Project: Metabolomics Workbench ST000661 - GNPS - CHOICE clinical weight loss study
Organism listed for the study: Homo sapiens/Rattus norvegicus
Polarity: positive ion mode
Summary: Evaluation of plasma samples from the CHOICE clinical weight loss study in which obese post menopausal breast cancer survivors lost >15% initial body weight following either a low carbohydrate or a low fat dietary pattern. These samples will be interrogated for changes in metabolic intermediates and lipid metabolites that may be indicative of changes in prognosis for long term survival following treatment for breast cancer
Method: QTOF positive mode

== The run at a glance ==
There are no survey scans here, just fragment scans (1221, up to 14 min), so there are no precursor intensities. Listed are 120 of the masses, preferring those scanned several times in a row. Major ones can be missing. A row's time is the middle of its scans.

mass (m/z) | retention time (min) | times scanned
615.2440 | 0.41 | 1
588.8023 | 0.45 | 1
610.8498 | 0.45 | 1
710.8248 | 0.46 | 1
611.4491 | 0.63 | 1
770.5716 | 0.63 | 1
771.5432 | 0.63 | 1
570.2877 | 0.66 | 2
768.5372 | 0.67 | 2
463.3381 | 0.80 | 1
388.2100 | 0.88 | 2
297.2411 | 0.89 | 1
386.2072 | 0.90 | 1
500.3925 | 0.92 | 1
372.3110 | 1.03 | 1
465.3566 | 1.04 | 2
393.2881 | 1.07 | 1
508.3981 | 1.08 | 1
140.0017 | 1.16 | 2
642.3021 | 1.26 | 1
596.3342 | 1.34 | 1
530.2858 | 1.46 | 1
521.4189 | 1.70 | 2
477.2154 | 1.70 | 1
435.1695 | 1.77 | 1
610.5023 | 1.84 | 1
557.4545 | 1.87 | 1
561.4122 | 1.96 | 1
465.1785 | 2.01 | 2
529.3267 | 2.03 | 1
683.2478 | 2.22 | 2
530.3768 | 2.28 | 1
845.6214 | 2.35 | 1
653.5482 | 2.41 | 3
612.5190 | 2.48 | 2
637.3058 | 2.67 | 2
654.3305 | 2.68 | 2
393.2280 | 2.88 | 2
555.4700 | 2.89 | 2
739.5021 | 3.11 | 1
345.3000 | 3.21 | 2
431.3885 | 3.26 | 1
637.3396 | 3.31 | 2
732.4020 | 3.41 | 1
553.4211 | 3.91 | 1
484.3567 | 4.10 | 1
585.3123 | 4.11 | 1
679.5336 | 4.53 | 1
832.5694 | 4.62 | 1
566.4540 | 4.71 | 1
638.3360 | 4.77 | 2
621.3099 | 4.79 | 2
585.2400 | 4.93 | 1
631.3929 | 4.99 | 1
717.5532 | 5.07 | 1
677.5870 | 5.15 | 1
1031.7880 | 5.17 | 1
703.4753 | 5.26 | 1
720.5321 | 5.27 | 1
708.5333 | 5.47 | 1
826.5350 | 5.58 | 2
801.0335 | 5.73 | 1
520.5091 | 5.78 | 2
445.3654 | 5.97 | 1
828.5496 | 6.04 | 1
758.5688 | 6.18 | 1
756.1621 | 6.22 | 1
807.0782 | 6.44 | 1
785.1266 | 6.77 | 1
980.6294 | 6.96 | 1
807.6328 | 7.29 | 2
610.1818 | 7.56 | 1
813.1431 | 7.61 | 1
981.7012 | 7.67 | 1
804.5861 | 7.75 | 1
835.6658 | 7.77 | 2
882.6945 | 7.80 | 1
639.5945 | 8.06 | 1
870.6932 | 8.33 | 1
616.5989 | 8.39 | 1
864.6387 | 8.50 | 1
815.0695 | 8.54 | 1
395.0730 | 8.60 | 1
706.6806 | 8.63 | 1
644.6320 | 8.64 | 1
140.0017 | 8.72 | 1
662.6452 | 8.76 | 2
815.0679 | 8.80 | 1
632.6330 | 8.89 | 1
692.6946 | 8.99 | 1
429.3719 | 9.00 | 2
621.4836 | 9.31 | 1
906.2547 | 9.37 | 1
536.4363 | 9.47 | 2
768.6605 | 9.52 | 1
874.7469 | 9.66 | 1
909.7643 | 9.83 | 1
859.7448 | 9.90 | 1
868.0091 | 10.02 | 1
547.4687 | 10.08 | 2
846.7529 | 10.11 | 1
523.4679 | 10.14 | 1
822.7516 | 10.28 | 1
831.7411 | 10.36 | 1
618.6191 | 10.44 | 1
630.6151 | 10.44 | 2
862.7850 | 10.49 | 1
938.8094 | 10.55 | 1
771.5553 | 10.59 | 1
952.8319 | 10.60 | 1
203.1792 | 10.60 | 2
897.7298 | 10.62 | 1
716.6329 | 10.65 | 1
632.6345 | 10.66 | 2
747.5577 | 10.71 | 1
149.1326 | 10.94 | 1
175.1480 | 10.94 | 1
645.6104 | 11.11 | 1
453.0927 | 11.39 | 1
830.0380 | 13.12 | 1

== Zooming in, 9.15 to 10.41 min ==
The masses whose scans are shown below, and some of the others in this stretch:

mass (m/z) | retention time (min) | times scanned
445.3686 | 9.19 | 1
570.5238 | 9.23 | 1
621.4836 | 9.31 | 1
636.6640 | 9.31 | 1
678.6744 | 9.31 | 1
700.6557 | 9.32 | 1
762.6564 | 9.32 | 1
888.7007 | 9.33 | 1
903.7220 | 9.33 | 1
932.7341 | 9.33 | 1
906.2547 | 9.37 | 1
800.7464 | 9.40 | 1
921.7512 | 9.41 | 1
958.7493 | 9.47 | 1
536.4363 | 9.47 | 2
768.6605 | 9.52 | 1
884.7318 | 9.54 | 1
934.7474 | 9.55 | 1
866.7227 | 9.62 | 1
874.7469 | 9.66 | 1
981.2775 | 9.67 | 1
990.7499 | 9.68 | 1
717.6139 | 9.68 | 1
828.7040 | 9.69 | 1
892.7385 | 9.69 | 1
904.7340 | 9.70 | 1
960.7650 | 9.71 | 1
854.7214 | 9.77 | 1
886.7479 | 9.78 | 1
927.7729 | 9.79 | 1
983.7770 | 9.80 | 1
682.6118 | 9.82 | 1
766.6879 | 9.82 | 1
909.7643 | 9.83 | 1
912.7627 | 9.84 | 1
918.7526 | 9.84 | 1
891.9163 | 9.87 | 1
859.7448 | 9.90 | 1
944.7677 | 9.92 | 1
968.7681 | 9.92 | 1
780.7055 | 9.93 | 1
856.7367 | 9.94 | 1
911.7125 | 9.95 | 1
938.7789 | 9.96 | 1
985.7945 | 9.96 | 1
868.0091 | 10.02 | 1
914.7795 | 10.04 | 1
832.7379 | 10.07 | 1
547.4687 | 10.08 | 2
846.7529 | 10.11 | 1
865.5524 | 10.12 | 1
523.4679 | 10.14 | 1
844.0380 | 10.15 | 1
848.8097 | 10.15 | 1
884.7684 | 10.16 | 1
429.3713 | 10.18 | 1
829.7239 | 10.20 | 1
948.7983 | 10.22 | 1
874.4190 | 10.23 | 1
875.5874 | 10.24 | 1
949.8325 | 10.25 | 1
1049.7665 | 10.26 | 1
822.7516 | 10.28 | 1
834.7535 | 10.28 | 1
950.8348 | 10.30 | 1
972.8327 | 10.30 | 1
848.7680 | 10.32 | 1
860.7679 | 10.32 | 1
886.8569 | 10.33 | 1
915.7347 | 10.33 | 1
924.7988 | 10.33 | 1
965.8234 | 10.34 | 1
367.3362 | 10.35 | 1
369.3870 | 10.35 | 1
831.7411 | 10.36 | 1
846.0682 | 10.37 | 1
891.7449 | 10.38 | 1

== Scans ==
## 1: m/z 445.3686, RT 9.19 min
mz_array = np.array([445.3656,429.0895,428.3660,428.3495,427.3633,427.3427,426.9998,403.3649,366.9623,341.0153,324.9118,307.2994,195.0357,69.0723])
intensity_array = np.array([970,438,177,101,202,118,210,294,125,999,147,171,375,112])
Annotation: Ion formula probably C29H49O3+. A better scan would help confirm this. Much of the strong signal is not assigned to this ion.

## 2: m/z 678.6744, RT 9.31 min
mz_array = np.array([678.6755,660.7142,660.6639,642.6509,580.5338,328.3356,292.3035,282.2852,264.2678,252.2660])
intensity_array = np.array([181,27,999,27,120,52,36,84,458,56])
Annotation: Tentatively the lipid Cer 44:1;O2 (C44H87NO3, [M+H]+). Estimated probability 0.66.
Peaks: 264.2678: C18H34N+; 660.6639: C44H86NO2+; 678.6755: precursor

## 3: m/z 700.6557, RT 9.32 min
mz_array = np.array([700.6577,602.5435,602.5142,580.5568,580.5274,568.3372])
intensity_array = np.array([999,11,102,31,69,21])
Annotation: Elutes with scan 2, and together they fit one molecule, C44H87NO3, as [M+H]+ there and [M+Na]+ here. The ion is then C44H87NNaO3+.

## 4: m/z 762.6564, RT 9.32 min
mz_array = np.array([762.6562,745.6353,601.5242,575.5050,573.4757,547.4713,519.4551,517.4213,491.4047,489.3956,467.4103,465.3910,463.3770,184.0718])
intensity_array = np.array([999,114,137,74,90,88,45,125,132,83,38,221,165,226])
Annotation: Level 4: C47H88NO6+.
Peaks: 463.3770: C29H51O4+; 467.4103: C29H55O4+; 489.3956: C31H53O4+; 547.4713: C35H63O4+; 573.4757: C36H63NO4+•; 575.5050: C37H67O4+; 745.6353: C47H85O6+; 762.6562: precursor

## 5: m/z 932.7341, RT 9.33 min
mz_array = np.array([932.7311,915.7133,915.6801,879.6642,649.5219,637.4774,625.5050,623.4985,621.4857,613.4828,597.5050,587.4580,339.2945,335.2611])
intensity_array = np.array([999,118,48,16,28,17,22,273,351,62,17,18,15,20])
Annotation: Ion formula probably C59H98NO7+. Estimated probability 0.59.
Peaks: 597.5050: C43H65O+; 613.4828: C39H65O5+; 621.4857: C41H65O4+; 649.5219: C43H69O4+; 915.7133: C59H95O7+; 932.7311: precursor

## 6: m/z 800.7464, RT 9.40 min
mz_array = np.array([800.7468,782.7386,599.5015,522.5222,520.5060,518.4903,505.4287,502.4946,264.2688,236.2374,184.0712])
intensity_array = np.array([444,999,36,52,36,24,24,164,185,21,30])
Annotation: Ion C52H98NO4+, likely [M+H]+ of C52H97NO4; structure open. Estimated probability 0.90.
Chance of each structure for C52H97NO4 [M+H]+: CCCCCC=CCC=CCCCCCCCC(=O)OCC(NC(=O)CCCCCCCCCCCCCCC)C(O)C=CCCCCCCCCCCCCC (in silico) (0.18); none of these (0.82)
Peaks: 264.2688: C18H34N+; 522.5222: C34H68NO2+; 782.7386: C52H96NO3+; 800.7468: precursor

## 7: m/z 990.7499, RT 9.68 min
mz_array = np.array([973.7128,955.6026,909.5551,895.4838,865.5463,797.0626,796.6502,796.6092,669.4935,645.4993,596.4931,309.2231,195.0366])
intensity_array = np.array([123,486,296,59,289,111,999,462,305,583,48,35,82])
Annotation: Ion formula probably C65H100NO6+. A better scan would help confirm this. Estimated probability 0.71.
Peaks: 645.4993: C39H67NO6+•; 796.6502: C50H86NO6+

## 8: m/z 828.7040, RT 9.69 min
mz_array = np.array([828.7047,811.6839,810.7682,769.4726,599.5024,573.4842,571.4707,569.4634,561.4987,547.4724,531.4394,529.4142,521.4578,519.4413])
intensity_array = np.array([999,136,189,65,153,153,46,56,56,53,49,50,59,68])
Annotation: Ion formula probably C52H94NO6+. Estimated probability 0.87.
Peaks: 519.4413: C33H59O4+; 521.4578: C33H61O4+; 529.4142: C33H55NO4+•; 531.4394: C34H59O4+; 547.4724: C35H63O4+; 571.4707: C37H63O4+; 599.5024: C39H67O4+; 811.6839: C52H91O6+; 828.7047: precursor

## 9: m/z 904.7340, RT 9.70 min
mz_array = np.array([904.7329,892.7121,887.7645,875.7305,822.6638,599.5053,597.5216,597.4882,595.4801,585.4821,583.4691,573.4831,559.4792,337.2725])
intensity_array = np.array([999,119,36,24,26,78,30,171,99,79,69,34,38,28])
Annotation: Ion formula probably C58H98NO6+. Estimated probability 0.76. Class: Glycerolipids.
Peaks: 337.2725: C21H37O3+; 583.4691: C38H63O4+; 595.4801: C35H65NO6+•; 597.4882: C39H65O4+; 597.5216: C40H69O3+; 599.5053: C39H67O4+; 822.6638: C52H88NO6+; 904.7329: precursor

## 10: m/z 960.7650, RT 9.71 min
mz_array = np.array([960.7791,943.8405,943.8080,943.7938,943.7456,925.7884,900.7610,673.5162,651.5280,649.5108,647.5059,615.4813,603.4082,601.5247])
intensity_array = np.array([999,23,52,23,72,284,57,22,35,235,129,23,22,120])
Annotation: Ion formula probably C61H102NO7+. Another ion of the same compound would help confirm this. Estimated probability 0.65.
Peaks: 603.4082: C39H55O5+; 615.4813: C42H63O3+; 647.5059: C43H67O4+; 649.5108: C42H67NO4+•; 673.5162: C45H69O4+; 943.7456: C61H99O7+

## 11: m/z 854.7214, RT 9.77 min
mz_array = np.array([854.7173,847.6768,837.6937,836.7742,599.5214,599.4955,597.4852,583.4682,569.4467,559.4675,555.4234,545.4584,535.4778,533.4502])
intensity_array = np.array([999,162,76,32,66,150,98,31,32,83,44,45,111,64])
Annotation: Mass differences fit NH3 to 837.6937. No formula scored well. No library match.

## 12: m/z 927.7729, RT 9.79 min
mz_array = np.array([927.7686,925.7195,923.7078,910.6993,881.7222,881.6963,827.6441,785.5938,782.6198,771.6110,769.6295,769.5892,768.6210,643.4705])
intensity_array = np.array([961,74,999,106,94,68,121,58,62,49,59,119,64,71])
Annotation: Composition C57H103N2O7+; not identified further. Another ion of the same compound would help confirm this.

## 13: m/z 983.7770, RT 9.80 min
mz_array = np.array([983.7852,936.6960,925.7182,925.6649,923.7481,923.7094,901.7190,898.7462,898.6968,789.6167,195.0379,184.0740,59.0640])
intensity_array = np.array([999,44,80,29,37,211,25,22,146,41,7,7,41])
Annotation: Ion formula probably C63H103N2O6+. Another ion of the same compound would help confirm this. Estimated probability 0.63.
Peaks: 789.6167: C50H81N2O5+; 898.6968: C58H92NO6+; 901.7190: C61H93N2O3+; 923.7094: C61H95O6+; 923.7481: C62H99O5+; 925.7182: C60H95NO6+•; 983.7852: precursor

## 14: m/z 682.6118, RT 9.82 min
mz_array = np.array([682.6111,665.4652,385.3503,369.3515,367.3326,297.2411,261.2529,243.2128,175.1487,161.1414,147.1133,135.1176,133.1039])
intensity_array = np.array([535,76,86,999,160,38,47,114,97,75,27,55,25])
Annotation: Lipid CE 18:2;O (C45H76O3, [M+NH4]+); chains and positions are not fixed. A better scan would help confirm this. Estimated probability 0.91.
Peaks: 135.1176: C10H15+; 175.1487: C13H19+; 369.3515: C27H45+; 682.6111: precursor

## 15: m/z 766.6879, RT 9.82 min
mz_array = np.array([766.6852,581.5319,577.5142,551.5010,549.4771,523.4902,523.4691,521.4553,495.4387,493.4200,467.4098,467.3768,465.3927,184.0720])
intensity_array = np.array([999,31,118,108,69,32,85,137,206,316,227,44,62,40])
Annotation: Formula only (level 4): ion C47H92NO6+; adduct uncertain.
Peaks: 465.3927: C29H53O4+; 467.4098: C29H55O4+; 495.4387: C31H59O4+; 521.4553: C33H61O4+; 549.4771: C34H63NO4+•; 551.5010: C35H67O4+; 766.6852: precursor

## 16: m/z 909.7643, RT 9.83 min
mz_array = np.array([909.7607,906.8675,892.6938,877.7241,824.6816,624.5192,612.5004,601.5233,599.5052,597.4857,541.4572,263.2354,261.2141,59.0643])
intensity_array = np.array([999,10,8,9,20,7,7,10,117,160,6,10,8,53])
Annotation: Ion formula probably C57H101N2O6+. Another ion of the same compound would help confirm this. Estimated probability 0.78.
Peaks: 599.5052: C39H67O4+; 612.5004: C39H66NO4+; 624.5192: C37H70NO6+; 824.6816: C52H90NO6+; 909.7607: precursor

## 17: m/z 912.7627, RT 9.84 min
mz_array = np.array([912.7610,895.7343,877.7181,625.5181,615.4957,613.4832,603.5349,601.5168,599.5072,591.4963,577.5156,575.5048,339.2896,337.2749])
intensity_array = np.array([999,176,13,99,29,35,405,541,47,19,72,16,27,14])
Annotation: Ion formula probably C57H102NO7+.
Peaks: 339.2896: C21H39O3+; 599.5072: C39H67O4+; 601.5168: C39H69O4+; 603.5349: C39H71O4+; 613.4832: C39H65O5+; 615.4957: C39H67O5+; 625.5181: C41H69O4+; 895.7343: C57H99O7+; 912.7610: precursor

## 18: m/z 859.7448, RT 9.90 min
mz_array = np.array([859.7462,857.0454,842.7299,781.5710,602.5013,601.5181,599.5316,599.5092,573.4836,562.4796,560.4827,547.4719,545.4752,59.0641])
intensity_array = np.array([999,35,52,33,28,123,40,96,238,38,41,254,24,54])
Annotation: Ion formula probably C53H99N2O6+. Another ion of the same compound would help confirm this. Estimated probability 0.72.
Peaks: 545.4752: C32H65O6+; 560.4827: C36H64O4+•; 573.4836: C32H65N2O6+; 599.5316: C39H69NO3+•; 602.5013: C37H66N2O4+•; 859.7462: precursor

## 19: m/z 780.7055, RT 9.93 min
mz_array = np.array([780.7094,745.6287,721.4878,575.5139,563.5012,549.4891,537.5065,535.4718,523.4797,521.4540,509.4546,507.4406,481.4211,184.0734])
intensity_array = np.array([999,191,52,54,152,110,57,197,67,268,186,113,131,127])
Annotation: The ion is best explained as C48H94NO6+.
Peaks: 507.4406: C32H59O4+; 509.4546: C32H61O4+; 521.4540: C33H61O4+; 535.4718: C34H63O4+; 549.4891: C35H65O4+; 563.5012: C36H67O4+; 780.7094: precursor

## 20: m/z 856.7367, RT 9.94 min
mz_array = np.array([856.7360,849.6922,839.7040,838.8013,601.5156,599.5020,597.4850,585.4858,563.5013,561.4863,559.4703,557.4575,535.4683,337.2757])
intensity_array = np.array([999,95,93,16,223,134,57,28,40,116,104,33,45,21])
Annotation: Composition C54H98NO6+; not identified further. Estimated probability 1.00. Class: Glycerolipids.
Peaks: 337.2757: C21H37O3+; 557.4575: C36H61O4+; 559.4703: C36H63O4+; 561.4863: C36H65O4+; 563.5013: C36H67O4+; 585.4858: C38H65O4+; 597.4850: C39H65O4+; 599.5020: C39H67O4+; 856.7360: precursor

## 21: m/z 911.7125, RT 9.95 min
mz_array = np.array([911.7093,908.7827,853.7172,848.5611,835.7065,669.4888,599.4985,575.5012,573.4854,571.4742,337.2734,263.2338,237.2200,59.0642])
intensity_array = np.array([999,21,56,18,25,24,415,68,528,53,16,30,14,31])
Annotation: Ion formula probably C58H96NaO6+. Estimated probability 0.68.
Peaks: 263.2338: C16H32NaO+; 571.4742: C37H63O4+; 599.4985: C37H68NaO4+; 669.4888: C43H66NaO4+; 911.7093: precursor

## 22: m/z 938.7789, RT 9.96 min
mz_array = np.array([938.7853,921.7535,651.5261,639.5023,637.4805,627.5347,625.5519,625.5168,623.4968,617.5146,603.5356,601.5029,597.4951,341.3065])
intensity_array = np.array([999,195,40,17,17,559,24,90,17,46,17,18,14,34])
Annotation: Ion formula probably C59H104NO7+.
Peaks: 341.3065: C21H41O3+; 617.5146: C39H69O5+; 625.5168: C41H69O4+; 627.5347: C41H71O4+; 921.7535: C59H101O7+; 938.7853: precursor

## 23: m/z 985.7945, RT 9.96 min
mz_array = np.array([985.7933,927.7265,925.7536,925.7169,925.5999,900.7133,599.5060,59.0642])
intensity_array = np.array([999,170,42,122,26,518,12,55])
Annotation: Ion formula probably C63H105N2O6+. Another ion of the same compound would help confirm this. Estimated probability 0.86.
Peaks: 900.7133: C58H94NO6+; 925.7169: C60H95NO6+•; 927.7265: C60H97NO6+•; 985.7933: precursor

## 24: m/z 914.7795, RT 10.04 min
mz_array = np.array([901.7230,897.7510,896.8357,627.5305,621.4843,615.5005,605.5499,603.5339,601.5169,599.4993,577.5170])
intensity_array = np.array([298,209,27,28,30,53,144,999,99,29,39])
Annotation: Ion formula probably C57H104NO7+.
Peaks: 601.5169: C39H69O4+; 603.5339: C39H71O4+; 605.5499: C39H73O4+; 615.5005: C39H67O5+; 897.7510: C57H101O7+

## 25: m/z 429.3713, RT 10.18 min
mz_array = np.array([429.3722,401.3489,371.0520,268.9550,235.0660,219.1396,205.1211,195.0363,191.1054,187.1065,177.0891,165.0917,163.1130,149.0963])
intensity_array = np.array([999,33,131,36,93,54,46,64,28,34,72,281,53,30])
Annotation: Ion C29H49O2+, likely [M+H]+ of C29H48O2; structure open.

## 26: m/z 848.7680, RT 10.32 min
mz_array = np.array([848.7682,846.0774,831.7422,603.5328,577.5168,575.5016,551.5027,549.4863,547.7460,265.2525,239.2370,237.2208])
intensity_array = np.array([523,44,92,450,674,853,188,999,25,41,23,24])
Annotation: [M+NH4]+ of TG 50:2, C53H98O6 (rule-based lipid annotation).
Peaks: 265.2525: C18H33O+; 549.4863: C35H65O4+; 551.5027: C35H67O4+; 575.5016: C37H67O4+; 577.5168: C37H69O4+; 603.5328: C39H71O4+; 831.7422: C53H99O6+; 848.7682: precursor

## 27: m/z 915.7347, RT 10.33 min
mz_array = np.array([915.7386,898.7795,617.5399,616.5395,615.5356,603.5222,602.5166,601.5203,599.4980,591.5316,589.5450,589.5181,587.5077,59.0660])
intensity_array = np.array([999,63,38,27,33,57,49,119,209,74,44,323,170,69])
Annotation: Ion formula probably C58H100NaO6+.
Peaks: 587.5077: C38H67O4+; 599.4980: C37H68NaO4+; 915.7386: precursor

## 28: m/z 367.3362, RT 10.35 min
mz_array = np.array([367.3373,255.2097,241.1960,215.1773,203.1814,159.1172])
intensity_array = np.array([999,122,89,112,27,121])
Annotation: Composition C27H43+; not identified further. Estimated probability 0.92.
Peaks: 159.1172: C12H15+; 241.1960: C18H25+; 255.2097: C19H27+; 367.3373: precursor

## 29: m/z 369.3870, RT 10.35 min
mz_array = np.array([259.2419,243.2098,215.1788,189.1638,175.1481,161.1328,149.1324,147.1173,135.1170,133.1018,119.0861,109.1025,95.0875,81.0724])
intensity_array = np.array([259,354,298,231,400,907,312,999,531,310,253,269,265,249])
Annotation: By mass alone: 161.1328 C12H17+, 149.1324 C11H17+, 147.1173 C11H15+, 135.1170 C10H15+, 133.1018 C10H13+, 119.0861 C9H11+. No formula scored well. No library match.

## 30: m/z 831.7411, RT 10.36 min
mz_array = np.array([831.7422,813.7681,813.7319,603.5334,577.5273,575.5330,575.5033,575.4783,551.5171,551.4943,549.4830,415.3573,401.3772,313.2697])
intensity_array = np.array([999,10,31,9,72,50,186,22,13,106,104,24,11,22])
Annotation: Comes out with scan 26, and together they fit one molecule, C53H98O6, as [M+NH4]+ there and [M+H]+ here. That would make the ion C53H99O6+.

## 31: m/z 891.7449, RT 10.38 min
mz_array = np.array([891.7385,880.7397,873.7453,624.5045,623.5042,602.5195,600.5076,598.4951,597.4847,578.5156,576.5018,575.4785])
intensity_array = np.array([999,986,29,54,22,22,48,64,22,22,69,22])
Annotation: Ion formula probably C58H99O6+. A better scan would help confirm this.

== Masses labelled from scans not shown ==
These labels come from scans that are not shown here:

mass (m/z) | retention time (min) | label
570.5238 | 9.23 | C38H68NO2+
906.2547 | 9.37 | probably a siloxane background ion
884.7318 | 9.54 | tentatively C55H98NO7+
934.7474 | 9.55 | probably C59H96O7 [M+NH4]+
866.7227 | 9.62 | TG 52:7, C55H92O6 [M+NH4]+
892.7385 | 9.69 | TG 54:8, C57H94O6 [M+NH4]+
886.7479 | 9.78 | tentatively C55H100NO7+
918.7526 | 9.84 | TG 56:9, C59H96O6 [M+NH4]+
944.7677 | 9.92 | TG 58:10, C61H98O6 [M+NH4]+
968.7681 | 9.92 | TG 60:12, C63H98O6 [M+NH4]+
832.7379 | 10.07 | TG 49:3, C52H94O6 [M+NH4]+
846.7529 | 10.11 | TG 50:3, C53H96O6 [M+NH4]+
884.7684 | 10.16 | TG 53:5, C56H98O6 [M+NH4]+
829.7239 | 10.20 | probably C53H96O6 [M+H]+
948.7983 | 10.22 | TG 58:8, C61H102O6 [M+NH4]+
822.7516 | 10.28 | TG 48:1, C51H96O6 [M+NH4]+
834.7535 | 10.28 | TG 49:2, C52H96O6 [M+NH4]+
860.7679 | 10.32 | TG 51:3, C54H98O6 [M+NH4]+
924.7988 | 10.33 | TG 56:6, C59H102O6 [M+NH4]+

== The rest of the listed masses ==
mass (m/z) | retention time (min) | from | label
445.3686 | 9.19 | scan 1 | tentatively C29H49O3+ (the spectrum may be mixed)
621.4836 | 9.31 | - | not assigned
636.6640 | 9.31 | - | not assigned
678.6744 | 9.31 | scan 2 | tentatively Cer 44:1;O2, C44H87NO3 [M+H]+
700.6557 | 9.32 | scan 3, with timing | probably [M+Na]+ of the molecule that gives 678.6744 (tentatively Cer 44:1;O2)
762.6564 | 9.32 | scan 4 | C47H88NO6+
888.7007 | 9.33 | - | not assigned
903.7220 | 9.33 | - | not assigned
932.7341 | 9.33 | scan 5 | tentatively C59H98NO7+
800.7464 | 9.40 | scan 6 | probably C52H97NO4 [M+H]+
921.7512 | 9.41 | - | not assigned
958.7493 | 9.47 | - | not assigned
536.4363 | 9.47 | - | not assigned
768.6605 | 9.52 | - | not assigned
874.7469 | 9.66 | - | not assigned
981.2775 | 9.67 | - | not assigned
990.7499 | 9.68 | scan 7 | tentatively C65H100NO6+
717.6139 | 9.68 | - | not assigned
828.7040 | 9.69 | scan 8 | tentatively C52H94NO6+
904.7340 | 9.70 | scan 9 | tentatively C58H98NO6+
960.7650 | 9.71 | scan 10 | tentatively C61H102NO7+
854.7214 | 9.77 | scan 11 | not assigned
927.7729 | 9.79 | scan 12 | probably C57H103N2O7+
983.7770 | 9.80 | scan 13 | tentatively C63H103N2O6+
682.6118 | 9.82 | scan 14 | likely CE 18:2;O, C45H76O3 [M+NH4]+
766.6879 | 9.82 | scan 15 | C47H92NO6+
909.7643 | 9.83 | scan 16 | tentatively C57H101N2O6+
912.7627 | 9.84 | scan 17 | tentatively C57H102NO7+
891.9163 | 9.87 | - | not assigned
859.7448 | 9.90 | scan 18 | tentatively C53H99N2O6+
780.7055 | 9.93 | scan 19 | C48H94NO6+
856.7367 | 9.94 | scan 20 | C54H98NO6+
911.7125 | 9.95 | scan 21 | tentatively C58H96NaO6+
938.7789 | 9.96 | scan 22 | tentatively C59H104NO7+
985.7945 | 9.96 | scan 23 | tentatively C63H105N2O6+
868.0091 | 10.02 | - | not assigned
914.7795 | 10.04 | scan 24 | tentatively C57H104NO7+
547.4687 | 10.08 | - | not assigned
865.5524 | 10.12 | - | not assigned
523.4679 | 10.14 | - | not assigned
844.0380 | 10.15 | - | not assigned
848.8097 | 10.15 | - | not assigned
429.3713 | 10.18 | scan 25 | probably C29H48O2 [M+H]+
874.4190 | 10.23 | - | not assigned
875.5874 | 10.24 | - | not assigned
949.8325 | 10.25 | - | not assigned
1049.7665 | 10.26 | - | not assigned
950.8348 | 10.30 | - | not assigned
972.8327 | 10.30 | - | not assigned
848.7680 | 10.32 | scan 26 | TG 50:2, C53H98O6 [M+NH4]+
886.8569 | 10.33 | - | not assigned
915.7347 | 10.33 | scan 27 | tentatively C58H100NaO6+
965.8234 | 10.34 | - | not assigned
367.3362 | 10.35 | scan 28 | C27H43+
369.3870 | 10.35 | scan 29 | not assigned
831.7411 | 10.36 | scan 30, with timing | probably [M+H]+ of the molecule that gives 848.7680 (TG 50:2)
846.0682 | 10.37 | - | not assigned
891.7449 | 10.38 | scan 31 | tentatively C58H99O6+

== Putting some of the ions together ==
- At 9.31 min, 2 masses probably come from one molecule, tentatively Cer 44:1;O2 (C44H87NO3): 678.6744 [M+H]+ and 700.6557 [M+Na]+.
- At 10.32 min, 2 masses probably come from one molecule, TG 50:2 (C53H98O6): 848.7680 [M+NH4]+ and 831.7411 [M+H]+.